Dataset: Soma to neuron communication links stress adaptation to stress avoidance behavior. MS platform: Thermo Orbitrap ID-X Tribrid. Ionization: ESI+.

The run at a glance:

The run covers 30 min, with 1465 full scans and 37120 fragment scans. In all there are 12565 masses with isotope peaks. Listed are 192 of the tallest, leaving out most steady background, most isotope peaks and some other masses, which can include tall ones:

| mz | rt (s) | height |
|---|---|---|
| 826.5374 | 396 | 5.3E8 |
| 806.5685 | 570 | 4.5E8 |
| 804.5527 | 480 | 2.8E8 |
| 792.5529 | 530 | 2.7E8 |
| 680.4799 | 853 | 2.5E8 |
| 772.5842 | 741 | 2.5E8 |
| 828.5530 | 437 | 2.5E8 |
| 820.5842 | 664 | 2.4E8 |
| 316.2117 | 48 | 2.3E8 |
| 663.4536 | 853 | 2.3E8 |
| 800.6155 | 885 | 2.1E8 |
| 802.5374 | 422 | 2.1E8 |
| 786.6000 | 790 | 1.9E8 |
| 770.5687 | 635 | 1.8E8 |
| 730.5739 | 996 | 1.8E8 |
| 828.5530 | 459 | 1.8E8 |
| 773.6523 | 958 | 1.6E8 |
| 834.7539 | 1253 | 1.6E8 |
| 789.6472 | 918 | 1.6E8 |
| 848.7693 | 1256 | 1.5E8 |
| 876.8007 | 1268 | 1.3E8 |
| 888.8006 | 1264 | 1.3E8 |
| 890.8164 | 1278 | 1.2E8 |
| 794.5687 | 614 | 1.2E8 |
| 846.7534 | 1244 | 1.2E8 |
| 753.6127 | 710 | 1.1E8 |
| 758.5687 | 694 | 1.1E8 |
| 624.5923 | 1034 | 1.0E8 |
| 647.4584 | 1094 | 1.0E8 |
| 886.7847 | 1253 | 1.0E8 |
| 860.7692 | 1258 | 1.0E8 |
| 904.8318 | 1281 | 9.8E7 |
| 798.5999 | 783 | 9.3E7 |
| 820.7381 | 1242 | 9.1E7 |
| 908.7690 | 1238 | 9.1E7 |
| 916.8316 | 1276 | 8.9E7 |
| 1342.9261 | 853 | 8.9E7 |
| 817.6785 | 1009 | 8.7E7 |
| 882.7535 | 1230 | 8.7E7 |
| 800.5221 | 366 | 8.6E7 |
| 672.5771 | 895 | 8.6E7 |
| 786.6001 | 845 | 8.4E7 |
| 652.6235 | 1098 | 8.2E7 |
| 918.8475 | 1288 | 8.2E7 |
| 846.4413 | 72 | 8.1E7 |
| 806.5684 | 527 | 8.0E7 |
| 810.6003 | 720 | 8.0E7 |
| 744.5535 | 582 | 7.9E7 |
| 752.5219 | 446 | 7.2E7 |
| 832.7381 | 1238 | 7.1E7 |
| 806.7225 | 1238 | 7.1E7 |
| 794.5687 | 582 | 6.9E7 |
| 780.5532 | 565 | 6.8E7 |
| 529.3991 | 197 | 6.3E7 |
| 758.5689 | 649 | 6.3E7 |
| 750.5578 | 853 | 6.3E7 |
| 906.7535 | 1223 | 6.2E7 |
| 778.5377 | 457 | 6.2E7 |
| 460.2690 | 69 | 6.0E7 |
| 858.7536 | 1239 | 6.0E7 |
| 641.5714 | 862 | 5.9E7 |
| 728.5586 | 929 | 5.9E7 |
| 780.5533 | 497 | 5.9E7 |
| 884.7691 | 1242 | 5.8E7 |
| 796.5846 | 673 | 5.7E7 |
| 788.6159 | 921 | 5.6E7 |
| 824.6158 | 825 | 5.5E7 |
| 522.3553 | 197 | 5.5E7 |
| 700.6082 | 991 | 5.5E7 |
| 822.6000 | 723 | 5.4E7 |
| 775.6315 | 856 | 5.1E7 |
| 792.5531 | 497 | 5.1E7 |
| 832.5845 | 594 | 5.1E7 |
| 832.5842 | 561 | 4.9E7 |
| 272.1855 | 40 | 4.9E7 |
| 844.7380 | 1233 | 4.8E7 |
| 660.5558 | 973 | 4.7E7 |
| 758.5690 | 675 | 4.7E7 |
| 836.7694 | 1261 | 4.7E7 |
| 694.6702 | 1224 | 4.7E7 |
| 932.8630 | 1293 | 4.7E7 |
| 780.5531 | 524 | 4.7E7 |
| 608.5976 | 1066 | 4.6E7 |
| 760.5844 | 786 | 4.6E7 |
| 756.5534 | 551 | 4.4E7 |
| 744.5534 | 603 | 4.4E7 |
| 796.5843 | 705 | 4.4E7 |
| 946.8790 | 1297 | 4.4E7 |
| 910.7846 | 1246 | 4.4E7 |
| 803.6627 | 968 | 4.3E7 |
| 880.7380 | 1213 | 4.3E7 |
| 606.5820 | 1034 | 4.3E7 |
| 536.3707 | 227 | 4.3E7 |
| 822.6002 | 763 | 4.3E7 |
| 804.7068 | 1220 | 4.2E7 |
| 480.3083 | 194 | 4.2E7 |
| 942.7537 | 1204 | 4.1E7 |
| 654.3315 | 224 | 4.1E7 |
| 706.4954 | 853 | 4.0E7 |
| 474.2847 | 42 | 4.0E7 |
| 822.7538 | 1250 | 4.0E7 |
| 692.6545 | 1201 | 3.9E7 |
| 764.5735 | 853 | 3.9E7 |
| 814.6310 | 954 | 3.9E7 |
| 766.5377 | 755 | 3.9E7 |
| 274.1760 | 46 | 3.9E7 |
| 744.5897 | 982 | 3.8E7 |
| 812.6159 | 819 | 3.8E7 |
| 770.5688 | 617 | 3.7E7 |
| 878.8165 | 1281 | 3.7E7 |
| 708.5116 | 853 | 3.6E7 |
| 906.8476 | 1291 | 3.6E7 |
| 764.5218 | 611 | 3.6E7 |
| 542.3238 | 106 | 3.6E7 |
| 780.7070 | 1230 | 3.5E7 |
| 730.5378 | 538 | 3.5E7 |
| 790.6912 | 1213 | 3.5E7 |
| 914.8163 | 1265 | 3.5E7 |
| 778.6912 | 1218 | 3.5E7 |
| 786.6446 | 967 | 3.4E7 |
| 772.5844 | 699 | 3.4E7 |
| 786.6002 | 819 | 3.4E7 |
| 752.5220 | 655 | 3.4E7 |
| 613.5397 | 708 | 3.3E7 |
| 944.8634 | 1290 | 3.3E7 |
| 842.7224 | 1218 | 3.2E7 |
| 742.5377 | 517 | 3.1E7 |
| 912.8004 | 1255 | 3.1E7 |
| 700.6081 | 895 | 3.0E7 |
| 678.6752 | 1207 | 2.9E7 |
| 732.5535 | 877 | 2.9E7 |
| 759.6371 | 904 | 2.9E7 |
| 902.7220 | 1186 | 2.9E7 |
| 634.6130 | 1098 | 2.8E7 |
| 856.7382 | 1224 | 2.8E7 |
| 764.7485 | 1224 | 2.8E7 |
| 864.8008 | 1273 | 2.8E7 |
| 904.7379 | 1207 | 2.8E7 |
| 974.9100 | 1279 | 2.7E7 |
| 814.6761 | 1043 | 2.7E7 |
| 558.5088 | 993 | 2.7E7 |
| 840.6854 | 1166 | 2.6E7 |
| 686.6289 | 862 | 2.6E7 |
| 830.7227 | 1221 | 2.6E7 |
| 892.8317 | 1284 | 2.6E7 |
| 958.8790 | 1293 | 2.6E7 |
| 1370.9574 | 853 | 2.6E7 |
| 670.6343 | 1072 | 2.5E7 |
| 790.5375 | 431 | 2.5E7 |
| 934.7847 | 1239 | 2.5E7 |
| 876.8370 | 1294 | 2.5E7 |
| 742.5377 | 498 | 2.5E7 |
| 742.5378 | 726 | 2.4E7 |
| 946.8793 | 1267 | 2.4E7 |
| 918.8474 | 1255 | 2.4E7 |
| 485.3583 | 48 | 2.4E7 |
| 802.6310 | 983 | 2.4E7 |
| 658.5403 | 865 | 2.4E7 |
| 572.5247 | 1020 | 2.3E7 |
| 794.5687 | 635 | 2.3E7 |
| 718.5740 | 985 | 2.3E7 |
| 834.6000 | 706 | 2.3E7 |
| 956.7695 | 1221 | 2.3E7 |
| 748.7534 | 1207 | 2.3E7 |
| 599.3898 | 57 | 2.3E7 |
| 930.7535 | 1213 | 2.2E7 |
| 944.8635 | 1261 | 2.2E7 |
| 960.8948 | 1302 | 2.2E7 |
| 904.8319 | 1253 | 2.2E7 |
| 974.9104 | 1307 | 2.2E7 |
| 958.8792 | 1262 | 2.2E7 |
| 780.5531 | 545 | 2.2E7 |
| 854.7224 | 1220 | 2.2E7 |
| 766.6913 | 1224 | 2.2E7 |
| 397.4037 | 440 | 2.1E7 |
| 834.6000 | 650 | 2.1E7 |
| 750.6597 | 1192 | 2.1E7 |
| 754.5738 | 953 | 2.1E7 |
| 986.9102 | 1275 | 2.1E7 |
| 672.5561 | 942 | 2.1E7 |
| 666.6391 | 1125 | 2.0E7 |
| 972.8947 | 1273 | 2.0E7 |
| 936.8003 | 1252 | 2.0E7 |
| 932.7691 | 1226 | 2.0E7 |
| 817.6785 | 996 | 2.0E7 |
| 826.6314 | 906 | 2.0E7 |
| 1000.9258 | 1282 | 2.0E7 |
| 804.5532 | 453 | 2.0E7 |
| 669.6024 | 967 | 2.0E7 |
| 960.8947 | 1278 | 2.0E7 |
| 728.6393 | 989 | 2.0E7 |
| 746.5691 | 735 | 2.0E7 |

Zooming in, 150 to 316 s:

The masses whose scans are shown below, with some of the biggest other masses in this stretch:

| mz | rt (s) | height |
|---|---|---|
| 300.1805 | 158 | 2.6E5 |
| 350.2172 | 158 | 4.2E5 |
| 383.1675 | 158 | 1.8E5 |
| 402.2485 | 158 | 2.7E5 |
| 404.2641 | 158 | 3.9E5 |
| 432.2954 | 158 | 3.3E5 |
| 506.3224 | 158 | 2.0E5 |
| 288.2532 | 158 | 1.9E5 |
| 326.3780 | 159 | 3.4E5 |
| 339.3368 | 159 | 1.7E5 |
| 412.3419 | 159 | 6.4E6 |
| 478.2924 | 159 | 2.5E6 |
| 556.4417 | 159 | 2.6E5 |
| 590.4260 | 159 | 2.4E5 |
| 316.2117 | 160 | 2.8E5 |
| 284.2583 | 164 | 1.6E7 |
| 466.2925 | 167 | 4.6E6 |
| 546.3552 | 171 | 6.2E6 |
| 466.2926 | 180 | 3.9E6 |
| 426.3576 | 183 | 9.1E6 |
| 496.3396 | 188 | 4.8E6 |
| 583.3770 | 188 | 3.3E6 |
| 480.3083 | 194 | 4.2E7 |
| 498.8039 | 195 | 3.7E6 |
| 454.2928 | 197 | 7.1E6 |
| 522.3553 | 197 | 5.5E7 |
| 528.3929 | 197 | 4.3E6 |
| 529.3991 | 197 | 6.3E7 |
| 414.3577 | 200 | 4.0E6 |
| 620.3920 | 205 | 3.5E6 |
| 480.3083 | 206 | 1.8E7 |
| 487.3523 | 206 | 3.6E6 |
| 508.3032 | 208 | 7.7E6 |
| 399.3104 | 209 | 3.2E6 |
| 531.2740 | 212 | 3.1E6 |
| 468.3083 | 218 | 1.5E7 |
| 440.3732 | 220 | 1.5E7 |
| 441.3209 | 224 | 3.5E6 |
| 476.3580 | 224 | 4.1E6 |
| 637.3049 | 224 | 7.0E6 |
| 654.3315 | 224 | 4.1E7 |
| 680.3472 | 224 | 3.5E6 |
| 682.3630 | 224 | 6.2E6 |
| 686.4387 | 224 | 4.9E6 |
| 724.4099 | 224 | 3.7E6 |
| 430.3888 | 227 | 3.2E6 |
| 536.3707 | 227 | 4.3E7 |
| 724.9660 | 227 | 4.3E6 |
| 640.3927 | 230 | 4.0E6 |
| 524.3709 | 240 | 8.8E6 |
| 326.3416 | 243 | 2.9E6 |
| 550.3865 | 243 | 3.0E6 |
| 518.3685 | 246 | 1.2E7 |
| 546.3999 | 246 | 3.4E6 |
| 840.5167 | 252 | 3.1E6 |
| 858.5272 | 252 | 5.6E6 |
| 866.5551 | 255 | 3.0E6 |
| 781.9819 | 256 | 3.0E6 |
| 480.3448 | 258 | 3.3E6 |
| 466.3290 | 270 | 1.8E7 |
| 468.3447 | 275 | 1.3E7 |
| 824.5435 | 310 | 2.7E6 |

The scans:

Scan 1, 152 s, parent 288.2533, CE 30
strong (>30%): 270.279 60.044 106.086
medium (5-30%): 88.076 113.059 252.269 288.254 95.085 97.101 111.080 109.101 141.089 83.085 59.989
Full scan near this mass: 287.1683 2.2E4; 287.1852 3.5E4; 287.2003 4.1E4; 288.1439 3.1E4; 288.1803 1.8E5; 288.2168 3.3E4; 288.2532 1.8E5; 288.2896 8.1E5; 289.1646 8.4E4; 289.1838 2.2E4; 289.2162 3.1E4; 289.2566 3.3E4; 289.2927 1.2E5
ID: The ion is C16H34NO3+. Confidence 0.99. The spectrum may be mixed.
Fragment ions: 60.044 C2H6NO+; 83.085 C6H11+; 88.076 C4H10NO+; 95.085 C7H11+; 97.101 C7H13+; 106.086 C4H12NO2+; 109.101 C8H13+; 111.080 C7H11O+; 113.059 C6H9O2+; 288.254 C16H34NO3+ precursor

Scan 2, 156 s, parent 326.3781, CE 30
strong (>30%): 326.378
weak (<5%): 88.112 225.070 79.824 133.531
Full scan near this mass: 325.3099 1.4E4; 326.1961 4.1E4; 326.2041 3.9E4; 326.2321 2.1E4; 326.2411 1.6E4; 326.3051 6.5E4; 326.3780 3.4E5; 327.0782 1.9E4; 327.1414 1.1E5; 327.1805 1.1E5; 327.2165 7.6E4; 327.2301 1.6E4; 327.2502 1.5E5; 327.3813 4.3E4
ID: Tentative composition C22H48N+. A better scan would help confirm this.

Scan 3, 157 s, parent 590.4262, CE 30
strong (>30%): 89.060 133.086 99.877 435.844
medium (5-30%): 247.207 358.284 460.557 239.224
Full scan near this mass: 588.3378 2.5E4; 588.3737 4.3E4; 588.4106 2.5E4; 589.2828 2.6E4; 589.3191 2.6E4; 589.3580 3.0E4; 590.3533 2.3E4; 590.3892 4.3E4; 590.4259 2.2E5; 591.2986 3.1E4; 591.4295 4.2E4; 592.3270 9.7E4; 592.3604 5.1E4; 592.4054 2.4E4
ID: Tentative composition C31H60NO9+. Confidence 0.82.

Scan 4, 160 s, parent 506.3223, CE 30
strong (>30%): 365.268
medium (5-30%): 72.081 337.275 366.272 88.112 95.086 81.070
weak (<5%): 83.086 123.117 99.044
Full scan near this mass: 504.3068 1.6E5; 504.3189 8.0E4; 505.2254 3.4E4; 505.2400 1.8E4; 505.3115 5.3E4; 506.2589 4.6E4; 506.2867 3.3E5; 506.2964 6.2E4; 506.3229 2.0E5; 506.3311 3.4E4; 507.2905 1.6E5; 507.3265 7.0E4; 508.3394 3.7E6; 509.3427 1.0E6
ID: Candidate ion formulas, none certain: C27H44N3O6+ 0.55. Top candidate: [M+H]+ of C27H43N3O6. Under C27H44N3O6+: assigned ions: 365.268 C22H37O4+, 123.117 C9H15+, 99.044 C5H7O2+, 95.086 C7H11+, 88.112 C5H14N+, 83.086 C6H11+, 81.070 C6H9+, 72.081 C4H10N+. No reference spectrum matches. The spectrum may be mixed.

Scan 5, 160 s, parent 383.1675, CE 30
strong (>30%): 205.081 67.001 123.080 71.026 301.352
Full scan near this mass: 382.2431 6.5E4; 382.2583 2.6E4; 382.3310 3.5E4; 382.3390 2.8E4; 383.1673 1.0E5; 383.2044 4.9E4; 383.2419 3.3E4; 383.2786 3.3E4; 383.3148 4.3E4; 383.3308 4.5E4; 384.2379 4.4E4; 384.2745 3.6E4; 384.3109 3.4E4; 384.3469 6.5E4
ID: Tentative composition C17H28NaO8+. Another ion of the same compound would help confirm this. The spectrum may be mixed.

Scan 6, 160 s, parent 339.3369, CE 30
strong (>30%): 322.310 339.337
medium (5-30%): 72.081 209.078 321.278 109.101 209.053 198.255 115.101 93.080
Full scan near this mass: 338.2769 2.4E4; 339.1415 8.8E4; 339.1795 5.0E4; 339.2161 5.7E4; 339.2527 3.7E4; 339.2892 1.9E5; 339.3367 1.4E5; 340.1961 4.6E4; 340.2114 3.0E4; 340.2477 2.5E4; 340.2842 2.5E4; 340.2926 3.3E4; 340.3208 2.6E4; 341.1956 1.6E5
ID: A weak lead: FA 18:1 amide of 1,3-diaminopropane, C21H42N2O, [M+H]+. Confidence 0.63. The spectrum may be mixed.
Fragment ions: 72.081 C4H10N+; 109.101 C8H13+; 322.310 C21H40NO+ loss of NH3; 339.337 C21H43N2O+ precursor

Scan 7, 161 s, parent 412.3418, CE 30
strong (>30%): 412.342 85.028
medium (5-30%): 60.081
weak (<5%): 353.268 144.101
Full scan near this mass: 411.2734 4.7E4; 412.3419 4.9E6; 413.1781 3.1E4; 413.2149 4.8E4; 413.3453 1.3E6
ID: CAR 17:1, C24H45NO4, [M+H]+; acylcarnitine by its class-specific fragments. Double-bond position and branching are not determined.
Fragment ions: 60.081 C3H10N+; 85.028 C4H5O2+; 144.101 C7H14NO2+; 353.268 C21H37O4+ loss of C3H9N; 412.342 C24H46NO4+ precursor

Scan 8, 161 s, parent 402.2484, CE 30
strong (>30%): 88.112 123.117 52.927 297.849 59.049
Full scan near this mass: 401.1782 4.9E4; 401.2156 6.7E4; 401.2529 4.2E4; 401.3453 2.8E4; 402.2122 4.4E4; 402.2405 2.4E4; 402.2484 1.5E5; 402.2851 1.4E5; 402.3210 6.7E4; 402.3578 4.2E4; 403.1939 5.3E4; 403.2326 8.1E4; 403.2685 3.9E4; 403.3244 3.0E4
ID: Tentative composition C20H36NO7+. Confidence 0.51. The spectrum may be mixed.
Fragment ions: 59.049 C3H7O+; 88.112 C5H14N+; 123.117 C9H15+

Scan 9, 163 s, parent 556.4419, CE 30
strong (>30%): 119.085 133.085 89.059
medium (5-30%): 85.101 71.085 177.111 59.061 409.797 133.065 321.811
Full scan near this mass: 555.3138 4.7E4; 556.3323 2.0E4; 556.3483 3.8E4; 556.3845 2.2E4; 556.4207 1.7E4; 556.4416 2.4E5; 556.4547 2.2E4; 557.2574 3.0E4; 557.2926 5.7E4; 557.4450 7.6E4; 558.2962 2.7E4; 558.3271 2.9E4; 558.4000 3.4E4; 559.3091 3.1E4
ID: Likely Octaethylene glycol monododecyl ether, CCCCCCCCCCCCOCCOCCOCCOCCOCCOCCOCCOCCO or a close isomer (C28H58O9, [M+NH4]+). Confidence 0.77.
Fragment ions: 71.085 C5H11+; 85.101 C6H13+; 89.059 C4H9O2+; 119.085 C9H11+; 133.065 C9H9O+; 133.085 C6H13O3+; 177.111 C8H17O4+

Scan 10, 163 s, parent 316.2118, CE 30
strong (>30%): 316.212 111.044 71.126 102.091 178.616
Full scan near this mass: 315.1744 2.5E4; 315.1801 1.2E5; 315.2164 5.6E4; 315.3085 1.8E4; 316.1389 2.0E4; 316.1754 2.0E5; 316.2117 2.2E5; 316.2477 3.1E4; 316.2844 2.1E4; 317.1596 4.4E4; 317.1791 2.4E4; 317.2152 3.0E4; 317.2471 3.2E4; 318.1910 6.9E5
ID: The ion is C16H30NO5+. A better scan would help confirm this. Confidence 0.95. The spectrum may be mixed.
Fragment ions: 102.091 C5H12NO+; 111.044 C6H7O2+; 316.212 C16H30NO5+ precursor

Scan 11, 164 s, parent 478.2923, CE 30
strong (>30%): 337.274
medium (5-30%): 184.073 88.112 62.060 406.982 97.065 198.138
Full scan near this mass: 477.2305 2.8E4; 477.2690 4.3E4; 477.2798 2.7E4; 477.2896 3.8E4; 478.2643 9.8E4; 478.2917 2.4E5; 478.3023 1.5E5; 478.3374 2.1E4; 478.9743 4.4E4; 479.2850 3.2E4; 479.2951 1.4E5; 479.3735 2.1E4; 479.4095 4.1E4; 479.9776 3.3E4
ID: Neutral losses: C2H8NO4P to 337.274. Fragments with one fitting formula: 97.065 C6H9O+, 88.112 C5H14N+, 62.060 C2H8NO+. Formula: undetermined. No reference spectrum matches. The spectrum may be mixed.

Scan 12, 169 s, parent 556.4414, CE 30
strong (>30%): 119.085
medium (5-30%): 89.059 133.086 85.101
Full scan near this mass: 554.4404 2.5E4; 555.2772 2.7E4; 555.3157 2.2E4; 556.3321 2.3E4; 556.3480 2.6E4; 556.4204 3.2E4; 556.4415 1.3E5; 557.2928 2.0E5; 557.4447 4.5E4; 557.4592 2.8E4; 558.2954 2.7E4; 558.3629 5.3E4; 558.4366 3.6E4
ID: Likely Octaethylene glycol monododecyl ether, CCCCCCCCCCCCOCCOCCOCCOCCOCCOCCOCCOCCO or a close isomer (C28H58O9, [M+NH4]+). Confidence 0.77.
Fragment ions: 85.101 C6H13+; 89.059 C4H9O2+; 119.085 C9H11+; 133.086 C6H13O3+

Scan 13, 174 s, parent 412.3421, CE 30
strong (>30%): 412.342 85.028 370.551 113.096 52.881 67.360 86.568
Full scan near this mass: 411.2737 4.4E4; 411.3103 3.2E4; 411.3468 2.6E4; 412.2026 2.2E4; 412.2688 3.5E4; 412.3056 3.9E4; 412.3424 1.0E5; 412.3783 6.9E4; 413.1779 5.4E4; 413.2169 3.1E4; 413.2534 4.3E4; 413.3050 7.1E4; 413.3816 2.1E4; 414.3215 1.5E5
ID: The ion is C24H46NO4+. A better scan would help confirm this. The spectrum may be mixed.

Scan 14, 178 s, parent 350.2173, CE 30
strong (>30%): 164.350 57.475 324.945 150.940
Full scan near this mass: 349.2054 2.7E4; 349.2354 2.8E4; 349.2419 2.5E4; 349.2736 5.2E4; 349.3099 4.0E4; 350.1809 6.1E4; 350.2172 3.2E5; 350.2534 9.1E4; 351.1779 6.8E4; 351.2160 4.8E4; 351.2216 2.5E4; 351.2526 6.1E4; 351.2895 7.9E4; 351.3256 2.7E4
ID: Tentative composition C16H32NO7+. A better scan would help confirm this. Much of the strong signal is not assigned to this ion.

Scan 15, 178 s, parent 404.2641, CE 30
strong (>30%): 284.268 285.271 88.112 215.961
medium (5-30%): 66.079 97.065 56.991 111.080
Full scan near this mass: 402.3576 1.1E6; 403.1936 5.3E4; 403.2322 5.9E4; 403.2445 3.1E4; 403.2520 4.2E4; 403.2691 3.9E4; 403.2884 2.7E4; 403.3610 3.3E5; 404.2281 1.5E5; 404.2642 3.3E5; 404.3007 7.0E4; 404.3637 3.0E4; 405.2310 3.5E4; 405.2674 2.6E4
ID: Tentative composition C20H38NO7+. A better scan would help confirm this. Much of the strong signal is not assigned to this ion.

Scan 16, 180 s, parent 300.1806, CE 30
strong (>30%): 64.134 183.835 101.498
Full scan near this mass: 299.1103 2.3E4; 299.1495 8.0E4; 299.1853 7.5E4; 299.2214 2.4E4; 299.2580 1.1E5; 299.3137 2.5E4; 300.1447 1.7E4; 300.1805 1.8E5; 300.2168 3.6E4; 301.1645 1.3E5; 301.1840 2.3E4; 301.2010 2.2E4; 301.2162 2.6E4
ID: Tentative composition C15H26NO5+. A better scan would help confirm this. Much of the strong signal is not assigned to this ion.

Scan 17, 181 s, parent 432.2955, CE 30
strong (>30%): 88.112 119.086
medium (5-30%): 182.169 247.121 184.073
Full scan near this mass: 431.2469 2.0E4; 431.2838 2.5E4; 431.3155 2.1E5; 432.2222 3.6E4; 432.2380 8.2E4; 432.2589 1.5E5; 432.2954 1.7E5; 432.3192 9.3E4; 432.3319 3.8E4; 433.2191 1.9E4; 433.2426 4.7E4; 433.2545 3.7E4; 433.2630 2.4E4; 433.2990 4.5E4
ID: Tentative composition C22H42NO7+. A better scan would help confirm this. Confidence 0.71. The spectrum may be mixed.
Fragment ions: 88.112 C5H14N+; 119.086 C9H11+

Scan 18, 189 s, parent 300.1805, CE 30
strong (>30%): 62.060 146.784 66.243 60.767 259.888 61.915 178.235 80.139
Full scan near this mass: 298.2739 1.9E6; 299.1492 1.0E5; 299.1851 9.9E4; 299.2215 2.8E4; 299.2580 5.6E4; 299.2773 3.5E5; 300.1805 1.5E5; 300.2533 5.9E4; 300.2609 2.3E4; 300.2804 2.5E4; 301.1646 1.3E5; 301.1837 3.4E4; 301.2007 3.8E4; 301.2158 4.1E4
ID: Tentative composition C15H26NO5+. Much of the strong signal is not assigned to this ion. The spectrum may be mixed.

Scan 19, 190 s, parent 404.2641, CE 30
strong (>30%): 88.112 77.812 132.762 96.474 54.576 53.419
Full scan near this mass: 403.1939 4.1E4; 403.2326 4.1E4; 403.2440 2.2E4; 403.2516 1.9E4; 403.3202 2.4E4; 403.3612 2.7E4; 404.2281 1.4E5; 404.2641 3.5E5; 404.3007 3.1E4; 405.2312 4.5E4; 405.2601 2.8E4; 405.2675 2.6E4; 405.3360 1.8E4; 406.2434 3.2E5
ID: Tentative composition C20H38NO7+. A better scan would help confirm this. Much of the strong signal is not assigned to this ion.

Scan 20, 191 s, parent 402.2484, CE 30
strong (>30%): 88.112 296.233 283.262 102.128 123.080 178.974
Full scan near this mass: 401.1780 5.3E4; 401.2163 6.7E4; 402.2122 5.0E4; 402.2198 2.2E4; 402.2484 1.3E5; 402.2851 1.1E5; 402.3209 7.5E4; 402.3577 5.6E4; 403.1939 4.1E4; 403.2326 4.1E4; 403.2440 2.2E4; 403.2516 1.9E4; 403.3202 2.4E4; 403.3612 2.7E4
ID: Tentative composition C20H36NO7+. Another ion of the same compound would help confirm this. Confidence 0.68. The spectrum may be mixed.
Fragment ions: 88.112 C5H14N+; 102.128 C6H16N+; 123.080 C8H11O+; 283.262 C18H35O2+

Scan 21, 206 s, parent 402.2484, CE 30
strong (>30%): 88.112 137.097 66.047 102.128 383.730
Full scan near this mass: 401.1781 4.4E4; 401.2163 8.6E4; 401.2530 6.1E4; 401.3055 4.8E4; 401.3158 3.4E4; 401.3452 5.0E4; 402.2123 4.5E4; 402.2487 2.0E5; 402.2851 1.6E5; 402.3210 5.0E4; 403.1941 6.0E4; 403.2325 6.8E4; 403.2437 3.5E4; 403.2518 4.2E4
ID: Tentative composition C20H36NO7+. A better scan would help confirm this. Confidence 0.79. The spectrum may be mixed.
Fragment ions: 88.112 C5H14N+; 102.128 C6H16N+; 137.097 C9H13O+

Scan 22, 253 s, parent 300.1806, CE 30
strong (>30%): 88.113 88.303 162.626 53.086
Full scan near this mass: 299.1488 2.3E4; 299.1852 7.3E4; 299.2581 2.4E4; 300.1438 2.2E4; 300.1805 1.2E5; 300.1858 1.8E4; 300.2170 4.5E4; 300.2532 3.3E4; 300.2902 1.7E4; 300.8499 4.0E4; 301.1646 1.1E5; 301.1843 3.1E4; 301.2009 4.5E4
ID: Tentative composition C15H26NO5+. A better scan would help confirm this. Much of the strong signal is not assigned to this ion. The spectrum may be mixed.

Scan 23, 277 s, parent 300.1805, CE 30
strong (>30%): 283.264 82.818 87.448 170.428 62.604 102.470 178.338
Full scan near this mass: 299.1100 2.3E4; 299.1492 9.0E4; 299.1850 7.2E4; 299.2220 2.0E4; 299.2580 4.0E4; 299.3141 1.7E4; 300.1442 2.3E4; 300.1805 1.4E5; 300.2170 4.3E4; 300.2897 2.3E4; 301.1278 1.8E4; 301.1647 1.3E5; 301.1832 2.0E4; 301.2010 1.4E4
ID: Tentative composition C15H26NO5+. A better scan would help confirm this. Much of the strong signal is not assigned to this ion.

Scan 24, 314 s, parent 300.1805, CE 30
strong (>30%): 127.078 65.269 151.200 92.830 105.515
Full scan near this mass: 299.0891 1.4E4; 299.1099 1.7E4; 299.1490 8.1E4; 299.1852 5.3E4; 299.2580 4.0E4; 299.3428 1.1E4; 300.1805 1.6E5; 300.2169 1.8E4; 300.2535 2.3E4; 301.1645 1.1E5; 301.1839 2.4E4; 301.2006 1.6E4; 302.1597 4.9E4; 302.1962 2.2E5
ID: Tentative composition C15H26NO5+. A better scan would help confirm this. Much of the strong signal is not assigned to this ion.

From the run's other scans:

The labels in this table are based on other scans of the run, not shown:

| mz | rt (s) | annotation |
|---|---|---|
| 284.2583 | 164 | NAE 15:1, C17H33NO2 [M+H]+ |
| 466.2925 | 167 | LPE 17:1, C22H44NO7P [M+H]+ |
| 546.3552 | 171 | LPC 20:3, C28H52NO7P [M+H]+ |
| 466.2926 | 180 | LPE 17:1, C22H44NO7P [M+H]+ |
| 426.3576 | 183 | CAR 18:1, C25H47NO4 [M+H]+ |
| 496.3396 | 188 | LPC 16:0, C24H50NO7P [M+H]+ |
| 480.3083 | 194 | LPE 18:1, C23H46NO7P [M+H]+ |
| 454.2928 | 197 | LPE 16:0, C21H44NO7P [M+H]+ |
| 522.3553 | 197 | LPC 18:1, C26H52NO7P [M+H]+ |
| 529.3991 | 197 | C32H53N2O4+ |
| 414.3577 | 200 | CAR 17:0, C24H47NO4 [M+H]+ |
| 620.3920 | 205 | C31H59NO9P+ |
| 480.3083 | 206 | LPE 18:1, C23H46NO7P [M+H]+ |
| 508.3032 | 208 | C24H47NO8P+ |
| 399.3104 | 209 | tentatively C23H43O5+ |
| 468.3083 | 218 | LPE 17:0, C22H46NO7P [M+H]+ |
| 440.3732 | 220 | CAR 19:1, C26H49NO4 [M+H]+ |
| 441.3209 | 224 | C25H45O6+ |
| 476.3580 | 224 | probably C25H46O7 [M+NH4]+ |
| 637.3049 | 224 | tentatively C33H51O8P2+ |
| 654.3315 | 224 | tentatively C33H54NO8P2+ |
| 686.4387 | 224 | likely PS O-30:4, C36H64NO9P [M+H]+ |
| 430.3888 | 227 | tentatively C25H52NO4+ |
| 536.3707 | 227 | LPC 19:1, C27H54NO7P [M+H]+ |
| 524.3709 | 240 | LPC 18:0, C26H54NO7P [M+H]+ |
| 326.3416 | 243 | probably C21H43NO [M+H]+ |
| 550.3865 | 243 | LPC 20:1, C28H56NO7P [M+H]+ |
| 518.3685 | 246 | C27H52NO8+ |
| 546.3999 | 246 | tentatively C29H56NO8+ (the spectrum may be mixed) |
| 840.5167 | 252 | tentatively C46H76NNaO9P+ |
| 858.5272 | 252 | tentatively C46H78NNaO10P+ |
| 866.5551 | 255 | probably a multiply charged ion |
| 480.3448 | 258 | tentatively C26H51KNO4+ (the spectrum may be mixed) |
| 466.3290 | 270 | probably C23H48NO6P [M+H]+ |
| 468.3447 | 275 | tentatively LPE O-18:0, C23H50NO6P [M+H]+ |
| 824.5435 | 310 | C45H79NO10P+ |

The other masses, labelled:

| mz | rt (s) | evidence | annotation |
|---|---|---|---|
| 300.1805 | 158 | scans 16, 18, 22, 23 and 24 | tentatively C15H26NO5+ (the spectrum may be mixed) |
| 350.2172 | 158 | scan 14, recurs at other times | tentatively C16H32NO7+ (the spectrum may be mixed) (perhaps background, or a peak's tail) |
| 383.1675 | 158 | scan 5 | tentatively C17H28NaO8+ (the spectrum may be mixed) |
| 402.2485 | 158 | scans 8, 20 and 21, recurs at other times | tentatively C20H36NO7+ (the spectrum may be mixed) (perhaps background, or a peak's tail) |
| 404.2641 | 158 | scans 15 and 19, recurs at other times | tentatively C20H38NO7+ (the spectrum may be mixed) (perhaps background, or a peak's tail) |
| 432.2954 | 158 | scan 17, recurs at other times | tentatively C22H42NO7+ (the spectrum may be mixed) (perhaps background, or a peak's tail) |
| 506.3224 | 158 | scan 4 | unknown |
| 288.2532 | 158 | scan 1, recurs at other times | C16H34NO3+ (the spectrum may be mixed) (perhaps background, or a peak's tail) |
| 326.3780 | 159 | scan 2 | tentatively C22H48N+ |
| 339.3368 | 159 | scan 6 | tentatively FA 18:1 amide of 1,3-diaminopropane, C21H42N2O [M+H]+ (the spectrum may be mixed) |
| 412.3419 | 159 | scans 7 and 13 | CAR 17:1, C24H45NO4 [M+H]+ |
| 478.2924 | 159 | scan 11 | unknown |
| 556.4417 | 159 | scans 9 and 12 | likely Octaethylene glycol monododecyl ether or an isomer, C28H58O9 [M+NH4]+, usually a lab contaminant |
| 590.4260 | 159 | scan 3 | tentatively C31H60NO9+ |
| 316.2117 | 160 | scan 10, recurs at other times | probably C16H30NO5+ (the spectrum may be mixed) (perhaps background, or a peak's tail) |
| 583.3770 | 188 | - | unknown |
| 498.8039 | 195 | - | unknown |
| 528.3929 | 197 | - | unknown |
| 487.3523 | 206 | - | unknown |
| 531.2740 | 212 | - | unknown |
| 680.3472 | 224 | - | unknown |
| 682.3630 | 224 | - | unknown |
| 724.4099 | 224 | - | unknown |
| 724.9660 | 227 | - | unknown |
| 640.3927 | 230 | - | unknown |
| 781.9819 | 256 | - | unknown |